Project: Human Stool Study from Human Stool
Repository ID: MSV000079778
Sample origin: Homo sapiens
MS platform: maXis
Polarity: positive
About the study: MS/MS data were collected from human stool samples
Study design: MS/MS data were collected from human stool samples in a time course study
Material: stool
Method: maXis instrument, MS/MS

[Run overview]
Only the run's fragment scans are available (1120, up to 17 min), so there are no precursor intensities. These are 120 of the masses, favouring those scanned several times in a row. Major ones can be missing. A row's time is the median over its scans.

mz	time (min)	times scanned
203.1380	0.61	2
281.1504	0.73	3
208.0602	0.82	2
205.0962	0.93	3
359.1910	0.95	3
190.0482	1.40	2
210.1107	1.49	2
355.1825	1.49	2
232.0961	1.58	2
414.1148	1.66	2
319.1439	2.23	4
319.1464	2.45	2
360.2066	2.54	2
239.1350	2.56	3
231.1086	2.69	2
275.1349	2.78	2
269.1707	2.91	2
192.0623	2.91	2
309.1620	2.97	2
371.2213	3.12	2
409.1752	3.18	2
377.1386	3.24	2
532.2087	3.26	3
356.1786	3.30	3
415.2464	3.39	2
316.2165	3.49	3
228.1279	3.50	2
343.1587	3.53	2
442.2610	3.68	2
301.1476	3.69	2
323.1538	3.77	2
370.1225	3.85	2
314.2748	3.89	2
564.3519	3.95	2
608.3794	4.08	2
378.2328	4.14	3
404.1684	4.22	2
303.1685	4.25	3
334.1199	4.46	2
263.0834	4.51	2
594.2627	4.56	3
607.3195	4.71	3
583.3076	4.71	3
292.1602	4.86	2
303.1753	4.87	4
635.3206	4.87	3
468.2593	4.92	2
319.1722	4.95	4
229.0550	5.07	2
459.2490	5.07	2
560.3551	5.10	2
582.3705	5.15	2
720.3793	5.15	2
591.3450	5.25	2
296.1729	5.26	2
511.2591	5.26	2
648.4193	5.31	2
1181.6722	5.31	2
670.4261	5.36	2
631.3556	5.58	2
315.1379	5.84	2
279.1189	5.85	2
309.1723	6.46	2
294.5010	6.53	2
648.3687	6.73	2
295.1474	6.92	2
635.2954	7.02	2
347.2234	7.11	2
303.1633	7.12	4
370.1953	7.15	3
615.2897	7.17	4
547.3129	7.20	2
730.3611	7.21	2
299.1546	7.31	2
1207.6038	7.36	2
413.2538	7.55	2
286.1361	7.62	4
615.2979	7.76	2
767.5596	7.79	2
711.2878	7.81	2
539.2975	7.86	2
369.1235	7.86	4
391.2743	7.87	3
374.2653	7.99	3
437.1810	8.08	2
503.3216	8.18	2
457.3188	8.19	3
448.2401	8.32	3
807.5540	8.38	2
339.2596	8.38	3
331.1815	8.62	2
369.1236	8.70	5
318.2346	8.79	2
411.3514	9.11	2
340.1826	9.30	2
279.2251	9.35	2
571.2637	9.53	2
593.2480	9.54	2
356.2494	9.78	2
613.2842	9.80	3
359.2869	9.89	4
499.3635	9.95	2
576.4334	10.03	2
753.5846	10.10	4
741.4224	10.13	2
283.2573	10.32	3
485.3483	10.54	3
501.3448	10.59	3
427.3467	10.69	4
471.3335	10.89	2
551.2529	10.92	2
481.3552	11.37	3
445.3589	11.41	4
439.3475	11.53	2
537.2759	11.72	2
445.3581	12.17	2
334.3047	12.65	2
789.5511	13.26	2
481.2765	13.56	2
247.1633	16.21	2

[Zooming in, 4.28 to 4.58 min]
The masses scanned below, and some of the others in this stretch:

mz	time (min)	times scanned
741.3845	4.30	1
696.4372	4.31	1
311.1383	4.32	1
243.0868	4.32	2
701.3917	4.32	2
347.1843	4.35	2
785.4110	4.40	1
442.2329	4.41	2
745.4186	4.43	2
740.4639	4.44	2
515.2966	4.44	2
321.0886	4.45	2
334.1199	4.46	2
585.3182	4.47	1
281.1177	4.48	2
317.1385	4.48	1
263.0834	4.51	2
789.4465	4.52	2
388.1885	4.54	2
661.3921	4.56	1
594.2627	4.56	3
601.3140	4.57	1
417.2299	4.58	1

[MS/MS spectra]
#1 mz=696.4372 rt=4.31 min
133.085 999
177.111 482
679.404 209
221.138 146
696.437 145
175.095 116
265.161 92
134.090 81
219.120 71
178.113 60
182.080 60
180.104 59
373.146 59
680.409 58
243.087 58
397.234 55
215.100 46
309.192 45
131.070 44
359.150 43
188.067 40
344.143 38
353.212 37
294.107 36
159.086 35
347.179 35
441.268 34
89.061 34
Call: [M+NH4]+ of C30H62O16; best candidate, uncertain: HO-PEG15-OH, OCCOCCOCCOCCOCCOCCOCCOCCOCCOCCOCCOCCOCCOCCOCCO. Class: Organooxygen compounds.
Peaks:
131.070: C6H11O3+
133.085: C6H13O3+
175.095: C8H15O4+
177.111: C8H17O4+
182.080: C9H12NO3+
221.138: C10H21O5+
243.087: C11H15O6+
265.161: C19H21O+
309.192: C14H29O7+
359.150: C20H23O6+
679.404: C30H63O16+
696.437: precursor
Structure candidates for C30H62O16 [M+NH4]+, most likely first:
HO-PEG15-OH, OCCOCCOCCOCCOCCOCCOCCOCCOCCOCCOCCOCCOCCOCCOCCO, p=68%
none of these, p=32%

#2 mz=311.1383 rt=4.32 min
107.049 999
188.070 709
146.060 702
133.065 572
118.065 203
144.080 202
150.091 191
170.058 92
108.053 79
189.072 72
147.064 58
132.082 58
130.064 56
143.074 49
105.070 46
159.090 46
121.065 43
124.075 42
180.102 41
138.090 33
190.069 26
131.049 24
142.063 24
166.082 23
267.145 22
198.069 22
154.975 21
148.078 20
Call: Ion C18H19N2O3+, likely [M+H]+ of C18H18N2O3; structure open.
Peaks:
105.070: C8H9+
107.049: C7H7O+
118.065: C8H8N+
121.065: C8H9O+
124.075: C7H10NO+
130.064: C9H8N+
132.082: C9H10N+
133.065: C9H9O+
144.080: C10H10N+
146.060: C9H8NO+
150.091: C9H12NO+
159.090: C10H11N2+
180.102: C10H14NO2+
188.070: C11H10NO2+

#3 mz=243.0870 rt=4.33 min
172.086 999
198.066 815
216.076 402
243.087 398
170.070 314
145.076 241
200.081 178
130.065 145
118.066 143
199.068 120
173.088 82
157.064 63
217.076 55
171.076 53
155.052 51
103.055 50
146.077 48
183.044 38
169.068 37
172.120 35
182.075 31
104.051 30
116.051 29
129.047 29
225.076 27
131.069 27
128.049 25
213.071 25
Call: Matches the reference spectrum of lumichrome. Formula C12H10N4O2, ion [M+H]+, structure Cc1cc2nc3[nH]c(=O)[nH]c(=O)c3nc2cc1C. Class: Organoheterocyclic compounds > Pteridines and derivatives.
Peaks:
103.055: C8H7+
118.066: C8H8N+
130.065: C9H8N+
145.076: C9H9N2+
170.070: C10H8N3+
172.086: C10H10N3+
198.066: C11H8N3O+
200.081: C11H10N3O+
216.076: C11H10N3O2+
243.087: precursor

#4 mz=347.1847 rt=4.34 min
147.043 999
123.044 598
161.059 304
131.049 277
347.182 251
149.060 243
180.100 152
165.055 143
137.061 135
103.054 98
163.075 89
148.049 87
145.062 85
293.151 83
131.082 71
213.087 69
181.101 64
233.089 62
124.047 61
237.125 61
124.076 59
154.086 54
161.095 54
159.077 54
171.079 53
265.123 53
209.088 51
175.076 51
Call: Ion formula C20H27O5+; adduct and structure open. A better scan would help confirm this.
Peaks:
103.054: C8H7+
123.044: C7H7O2+
131.049: C9H7O+
137.061: C8H9O2+
147.043: C9H7O2+
149.060: C9H9O2+
161.059: C10H9O2+
161.095: C11H13O+
163.075: C10H11O2+
165.055: C9H9O3+
171.079: C12H11O+
175.076: C11H11O2+
237.125: C17H17O+
265.123: C18H17O2+
293.151: C20H21O2+
347.182: precursor

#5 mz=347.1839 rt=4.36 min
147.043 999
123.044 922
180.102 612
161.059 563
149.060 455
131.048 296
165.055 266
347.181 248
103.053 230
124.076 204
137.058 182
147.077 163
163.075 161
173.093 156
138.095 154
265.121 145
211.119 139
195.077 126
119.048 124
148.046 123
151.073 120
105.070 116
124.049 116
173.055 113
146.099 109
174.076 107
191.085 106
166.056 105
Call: Best ion formula, uncertain: C20H27O5+.
Peaks:
103.053: C8H7+
105.070: C8H9+
119.048: C8H7O+
123.044: C7H7O2+
131.048: C9H7O+
137.058: C8H9O2+
147.043: C9H7O2+
149.060: C9H9O2+
161.059: C10H9O2+
163.075: C10H11O2+
165.055: C9H9O3+
265.121: C18H17O2+

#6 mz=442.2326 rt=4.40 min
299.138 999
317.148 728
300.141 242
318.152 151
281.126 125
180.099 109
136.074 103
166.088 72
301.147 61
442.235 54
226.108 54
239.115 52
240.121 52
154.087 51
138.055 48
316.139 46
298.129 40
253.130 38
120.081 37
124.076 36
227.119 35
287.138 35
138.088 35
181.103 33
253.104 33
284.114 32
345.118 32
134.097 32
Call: Ion formula C24H32N3O5+; adduct and structure open.
Peaks:
136.074: C8H10NO+
138.055: C7H8NO2+
154.087: C8H12NO2+
166.088: C9H12NO2+
226.108: C11H16NO4+
240.121: C12H18NO4+
281.126: C17H17N2O2+
299.138: C17H19N2O3+
317.148: C17H21N2O4+
442.235: precursor

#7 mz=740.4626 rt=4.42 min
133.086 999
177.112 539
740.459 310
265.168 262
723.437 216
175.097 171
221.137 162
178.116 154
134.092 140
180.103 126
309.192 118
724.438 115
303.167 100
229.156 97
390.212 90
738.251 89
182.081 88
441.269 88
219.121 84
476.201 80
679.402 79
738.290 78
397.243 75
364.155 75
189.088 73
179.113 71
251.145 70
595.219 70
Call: Best ion formula, uncertain: C32H70NO17+. Class: Organooxygen compounds.
Peaks:
133.086: C6H13O3+
175.097: C8H15O4+
177.112: C8H17O4+
180.103: C10H14NO2+
182.081: C9H12NO3+
219.121: C10H19O5+
221.137: C10H21O5+
251.145: C18H19O+
309.192: C14H29O7+
364.155: C22H22NO4+
390.212: C18H32NO8+
397.243: C18H37O9+
723.437: C32H67O17+
724.438: C31H66NO17+
740.459: precursor

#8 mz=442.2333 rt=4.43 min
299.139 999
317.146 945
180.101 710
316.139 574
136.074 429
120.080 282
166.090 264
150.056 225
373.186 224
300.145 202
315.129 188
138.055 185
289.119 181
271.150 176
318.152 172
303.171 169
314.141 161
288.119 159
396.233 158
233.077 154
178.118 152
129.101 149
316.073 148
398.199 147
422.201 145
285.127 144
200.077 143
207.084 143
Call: Best ion formula, uncertain: C24H32N3O5+.
Peaks:
120.080: C8H10N+
129.101: C6H13N2O+
136.074: C8H10NO+
138.055: C7H8NO2+
150.056: C8H8NO2+
178.118: C6H16N3O3+
180.101: C10H14NO2+
271.150: C21H19+
285.127: C21H17O+
289.119: C15H17N2O4+
299.139: C17H19N2O3+
303.171: C17H23N2O3+
314.141: C18H20NO4+
317.146: C17H21N2O4+
396.233: C23H30N3O3+
398.199: C23H28NO5+

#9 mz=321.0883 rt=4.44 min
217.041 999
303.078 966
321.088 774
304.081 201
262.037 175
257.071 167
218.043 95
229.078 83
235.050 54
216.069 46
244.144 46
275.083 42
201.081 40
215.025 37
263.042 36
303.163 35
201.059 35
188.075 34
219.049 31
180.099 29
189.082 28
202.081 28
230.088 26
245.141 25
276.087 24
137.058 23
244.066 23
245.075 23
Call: Likely metal adduct ion.

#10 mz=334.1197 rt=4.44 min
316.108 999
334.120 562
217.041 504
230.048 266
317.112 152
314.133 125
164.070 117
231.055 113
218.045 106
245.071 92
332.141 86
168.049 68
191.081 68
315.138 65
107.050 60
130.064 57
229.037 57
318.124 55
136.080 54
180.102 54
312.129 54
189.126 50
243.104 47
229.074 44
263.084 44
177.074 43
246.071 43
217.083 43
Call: Ion C16H17FN3O4+, likely [M+H]+ of C16H16FN3O4; structure open. Class: Quinolines and derivatives.
Peaks:
130.064: C9H8N+
189.126: C13H17O+
316.108: C16H15FN3O3+
334.120: precursor
Structure candidates for C16H16FN3O4 [M+H]+, most likely first:
O=CNCCNc1cc2c(cc1F)c(=O)c(C(=O)O)cn2C1CC1 (in silico), p=17%
CC1COc2c(N3CC(N)C3)c(F)cc3c(=O)c(C(=O)O)cn1c23, p=8%
none of these, p=75%

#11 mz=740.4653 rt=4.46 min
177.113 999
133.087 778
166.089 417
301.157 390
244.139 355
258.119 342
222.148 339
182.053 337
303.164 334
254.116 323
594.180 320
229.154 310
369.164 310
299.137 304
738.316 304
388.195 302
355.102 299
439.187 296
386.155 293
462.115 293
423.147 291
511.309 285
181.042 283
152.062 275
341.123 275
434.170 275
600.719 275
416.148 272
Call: Best ion formula, uncertain: C32H70NO17+. A better scan would help confirm this.

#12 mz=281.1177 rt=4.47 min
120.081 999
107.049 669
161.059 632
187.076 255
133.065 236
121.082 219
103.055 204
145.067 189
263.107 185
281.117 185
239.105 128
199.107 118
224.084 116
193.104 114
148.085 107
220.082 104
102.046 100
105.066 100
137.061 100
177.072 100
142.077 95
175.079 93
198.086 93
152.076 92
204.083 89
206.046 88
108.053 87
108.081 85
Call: Neutral losses: H2O to 263.107, C2H2O to 239.105. No formula scored well. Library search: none.

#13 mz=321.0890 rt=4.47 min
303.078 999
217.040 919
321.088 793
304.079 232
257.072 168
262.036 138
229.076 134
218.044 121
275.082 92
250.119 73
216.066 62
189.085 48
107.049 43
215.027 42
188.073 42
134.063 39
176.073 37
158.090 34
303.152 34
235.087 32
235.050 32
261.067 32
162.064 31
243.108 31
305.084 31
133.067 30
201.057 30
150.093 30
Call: Likely metal adduct ion.

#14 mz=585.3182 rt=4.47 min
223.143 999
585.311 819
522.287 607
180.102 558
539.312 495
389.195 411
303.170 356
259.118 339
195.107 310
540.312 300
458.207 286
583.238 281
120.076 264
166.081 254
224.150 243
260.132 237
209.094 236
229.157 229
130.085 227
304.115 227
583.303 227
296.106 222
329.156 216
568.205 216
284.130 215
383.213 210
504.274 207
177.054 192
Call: Neutral losses: CH2O2 to 539.312. No formula scored well. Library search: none.

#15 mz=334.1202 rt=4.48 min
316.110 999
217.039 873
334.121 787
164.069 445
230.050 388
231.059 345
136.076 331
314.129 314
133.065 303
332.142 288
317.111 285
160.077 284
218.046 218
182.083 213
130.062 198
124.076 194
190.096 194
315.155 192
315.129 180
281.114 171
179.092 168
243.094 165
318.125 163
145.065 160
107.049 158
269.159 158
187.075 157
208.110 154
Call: Best ion formula, uncertain: C16H17FN3O4+.
Peaks:
164.069: C9H10NO2+
218.046: C11H8NO4+
231.059: C12H8FN2O2+
243.094: C14H12FN2O+
316.110: C16H15FN3O3+
334.121: precursor
Structure candidates for C16H16FN3O4 [M+H]+, most likely first:
CCn1cc(C(=O)O)c(=O)c2cc(F)c(N3CCNC(=O)C3)cc21, p=33%
none of these, p=67%

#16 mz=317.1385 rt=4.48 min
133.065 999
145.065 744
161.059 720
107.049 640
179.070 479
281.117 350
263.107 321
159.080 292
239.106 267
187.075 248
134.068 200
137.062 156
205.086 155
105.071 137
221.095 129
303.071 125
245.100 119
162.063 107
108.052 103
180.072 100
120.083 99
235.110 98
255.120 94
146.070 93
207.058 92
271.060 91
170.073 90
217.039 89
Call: Ion C18H21O5+, likely [M+H]+ of C18H20O5; structure open.
Peaks:
105.071: C8H9+
107.049: C7H7O+
133.065: C9H9O+
145.065: C10H9O+
159.080: C11H11O+
161.059: C10H9O2+
179.070: C10H11O3+
187.075: C12H11O2+
205.086: C12H13O3+
221.095: C16H13O+
235.110: C17H15O+
239.106: C16H15O2+
263.107: C18H15O2+
281.117: C18H17O3+

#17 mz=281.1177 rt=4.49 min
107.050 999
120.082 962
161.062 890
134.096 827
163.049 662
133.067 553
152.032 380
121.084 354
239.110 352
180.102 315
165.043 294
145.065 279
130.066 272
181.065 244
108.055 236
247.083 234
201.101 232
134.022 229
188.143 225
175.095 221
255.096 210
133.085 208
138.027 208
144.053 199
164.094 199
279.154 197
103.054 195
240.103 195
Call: Elutes with scan 16, and together they fit one molecule, C18H20O5, as [M+H]+ there and [M+H-2H2O]+ here. From this scan alone: Neutral losses: C2H2O to 239.110. No formula scored well. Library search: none.

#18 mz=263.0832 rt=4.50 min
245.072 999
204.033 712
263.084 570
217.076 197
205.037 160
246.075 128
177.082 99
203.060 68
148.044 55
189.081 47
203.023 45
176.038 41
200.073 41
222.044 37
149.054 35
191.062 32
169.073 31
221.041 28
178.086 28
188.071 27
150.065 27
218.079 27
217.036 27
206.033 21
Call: Ion C13H12FN2O3+, likely [M+H]+ of C13H11FN2O3; structure open. Class: Quinolines and derivatives.
Peaks:
177.082: C10H10FN2+
189.081: C11H10FN2+
203.060: C11H8FN2O+
217.076: C12H10FN2O+
245.072: C13H10FN2O2+
263.084: precursor
Structure candidates for C13H11FN2O3 [M+H]+, most likely first:
Nc1cc2c(cc1F)c(=O)c(C(=O)O)cn2C1CC1, p=38%
none of these, p=62%

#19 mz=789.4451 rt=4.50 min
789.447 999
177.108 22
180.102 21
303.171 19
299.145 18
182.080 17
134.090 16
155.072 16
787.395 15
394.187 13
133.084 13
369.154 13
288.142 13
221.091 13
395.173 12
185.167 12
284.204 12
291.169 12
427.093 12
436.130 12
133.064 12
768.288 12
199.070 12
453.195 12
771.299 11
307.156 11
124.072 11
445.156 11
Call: Best ion formula, uncertain: C34H70NaO18+. Another ion of the same compound would help confirm this.
Peaks:
133.084: C6H13O3+
155.072: C8H11O3+
307.156: C17H23O5+
445.156: C14H30NaO14+
453.195: C17H34NaO12+
789.447: precursor

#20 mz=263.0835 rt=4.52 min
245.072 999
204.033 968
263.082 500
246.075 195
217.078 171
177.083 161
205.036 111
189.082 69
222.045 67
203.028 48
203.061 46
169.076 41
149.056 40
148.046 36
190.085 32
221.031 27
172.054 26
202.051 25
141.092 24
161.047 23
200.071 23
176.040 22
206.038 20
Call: Ion C13H12FN2O3+, likely [M+H]+ of C13H11FN2O3; structure open. Class: Quinolines and derivatives.
Peaks:
177.083: C10H10FN2+
189.082: C11H10FN2+
203.061: C11H8FN2O+
217.078: C12H10FN2O+
245.072: C13H10FN2O2+
263.082: precursor
Structure candidates for C13H11FN2O3 [M+H]+, most likely first:
Nc1cc2c(cc1F)c(=O)c(C(=O)O)cn2C1CC1, p=38%
none of these, p=62%

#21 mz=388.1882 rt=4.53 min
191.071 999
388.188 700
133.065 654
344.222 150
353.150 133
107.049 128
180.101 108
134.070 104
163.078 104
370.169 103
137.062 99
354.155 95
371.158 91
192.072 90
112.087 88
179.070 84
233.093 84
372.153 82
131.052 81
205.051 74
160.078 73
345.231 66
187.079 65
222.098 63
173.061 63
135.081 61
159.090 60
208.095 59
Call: Ion C20H26N3O5+, likely [M+H]+ of C20H25N3O5; structure open.
Peaks:
107.049: C7H7O+
112.087: C5H10N3+
133.065: C9H9O+
135.081: C9H11O+
173.061: C11H9O2+
179.070: C10H11O3+
180.101: C10H14NO2+
191.071: C11H11O3+
205.051: C11H9O4+
208.095: C11H14NO3+
233.093: C12H13N2O3+
353.150: C20H21N2O4+
371.158: C20H23N2O5+
372.153: C19H22N3O5+
388.188: precursor

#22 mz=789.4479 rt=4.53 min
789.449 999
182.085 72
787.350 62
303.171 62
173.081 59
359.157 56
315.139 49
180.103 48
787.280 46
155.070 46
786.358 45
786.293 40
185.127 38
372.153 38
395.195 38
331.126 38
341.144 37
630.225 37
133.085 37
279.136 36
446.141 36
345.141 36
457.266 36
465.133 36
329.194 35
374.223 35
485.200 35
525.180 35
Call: Best ion formula, uncertain: C34H70NaO18+. Another ion of the same compound would help confirm this.
Peaks:
133.085: C6H13O3+
155.070: C8H11O3+
173.081: C8H13O4+
331.126: C11H23O11+
341.144: C13H25O10+
345.141: C12H25O11+
359.157: C13H27O11+
457.266: C20H41O11+
789.449: precursor

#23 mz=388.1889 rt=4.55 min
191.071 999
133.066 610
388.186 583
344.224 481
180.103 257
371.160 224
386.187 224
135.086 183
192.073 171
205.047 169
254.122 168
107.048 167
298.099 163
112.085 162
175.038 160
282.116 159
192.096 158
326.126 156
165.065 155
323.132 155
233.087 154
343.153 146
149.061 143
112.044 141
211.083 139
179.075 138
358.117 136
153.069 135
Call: Ion C20H26N3O5+, likely [M+H]+ of C20H25N3O5; structure open. A better scan would help confirm this.
Peaks:
112.085: C5H10N3+
133.066: C9H9O+
149.061: C9H9O2+
153.069: C12H9+
165.065: C8H9N2O2+
180.103: C10H14NO2+
191.071: C11H11O3+
282.116: C17H16NO3+
371.160: C20H23N2O5+
388.186: precursor

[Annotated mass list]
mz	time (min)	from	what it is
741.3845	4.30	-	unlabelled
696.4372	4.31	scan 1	tentatively HO-PEG15-OH, C30H62O16 [M+NH4]+, usually a lab contaminant
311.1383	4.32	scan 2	probably C18H18N2O3 [M+H]+
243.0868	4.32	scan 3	putatively lumichrome, C12H10N4O2 [M+H]+
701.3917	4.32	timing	probably [M+Na]+ of the molecule that gives 696.4372 (tentatively HO-PEG15-OH), usually a lab contaminant
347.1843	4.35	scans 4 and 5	probably C20H27O5+
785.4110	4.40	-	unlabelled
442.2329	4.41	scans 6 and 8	C24H32N3O5+
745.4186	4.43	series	probably an ethoxylated polymer, one of a series 44.026 Da apart in neutral mass
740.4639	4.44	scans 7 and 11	tentatively C32H70NO17+, in a PEG-type series, so probably a contaminant
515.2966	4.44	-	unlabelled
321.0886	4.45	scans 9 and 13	probably a metal adduct ion
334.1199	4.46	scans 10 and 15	probably C16H16FN3O4 [M+H]+
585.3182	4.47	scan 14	unlabelled
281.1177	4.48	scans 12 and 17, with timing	probably [M+H-2H2O]+ of the molecule that gives 317.1385 (C18H20O5)
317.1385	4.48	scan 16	probably C18H20O5 [M+H]+
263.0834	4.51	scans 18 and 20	probably C13H11FN2O3 [M+H]+
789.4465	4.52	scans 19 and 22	tentatively C34H70NaO18+, in a PEG-type series, so probably a contaminant
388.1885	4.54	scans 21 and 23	probably C20H25N3O5 [M+H]+
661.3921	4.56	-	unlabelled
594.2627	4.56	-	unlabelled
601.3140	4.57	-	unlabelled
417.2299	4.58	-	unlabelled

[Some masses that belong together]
- At 4.31 min, 2 masses probably come from one molecule, tentatively HO-PEG15-OH (C30H62O16), usually a lab contaminant: 696.4372 [M+NH4]+ and 701.3917 [M+Na]+.
- At 4.48 min, 2 masses probably come from one molecule, C18H20O5: 317.1385 [M+H]+ and 281.1177 [M+H-2H2O]+.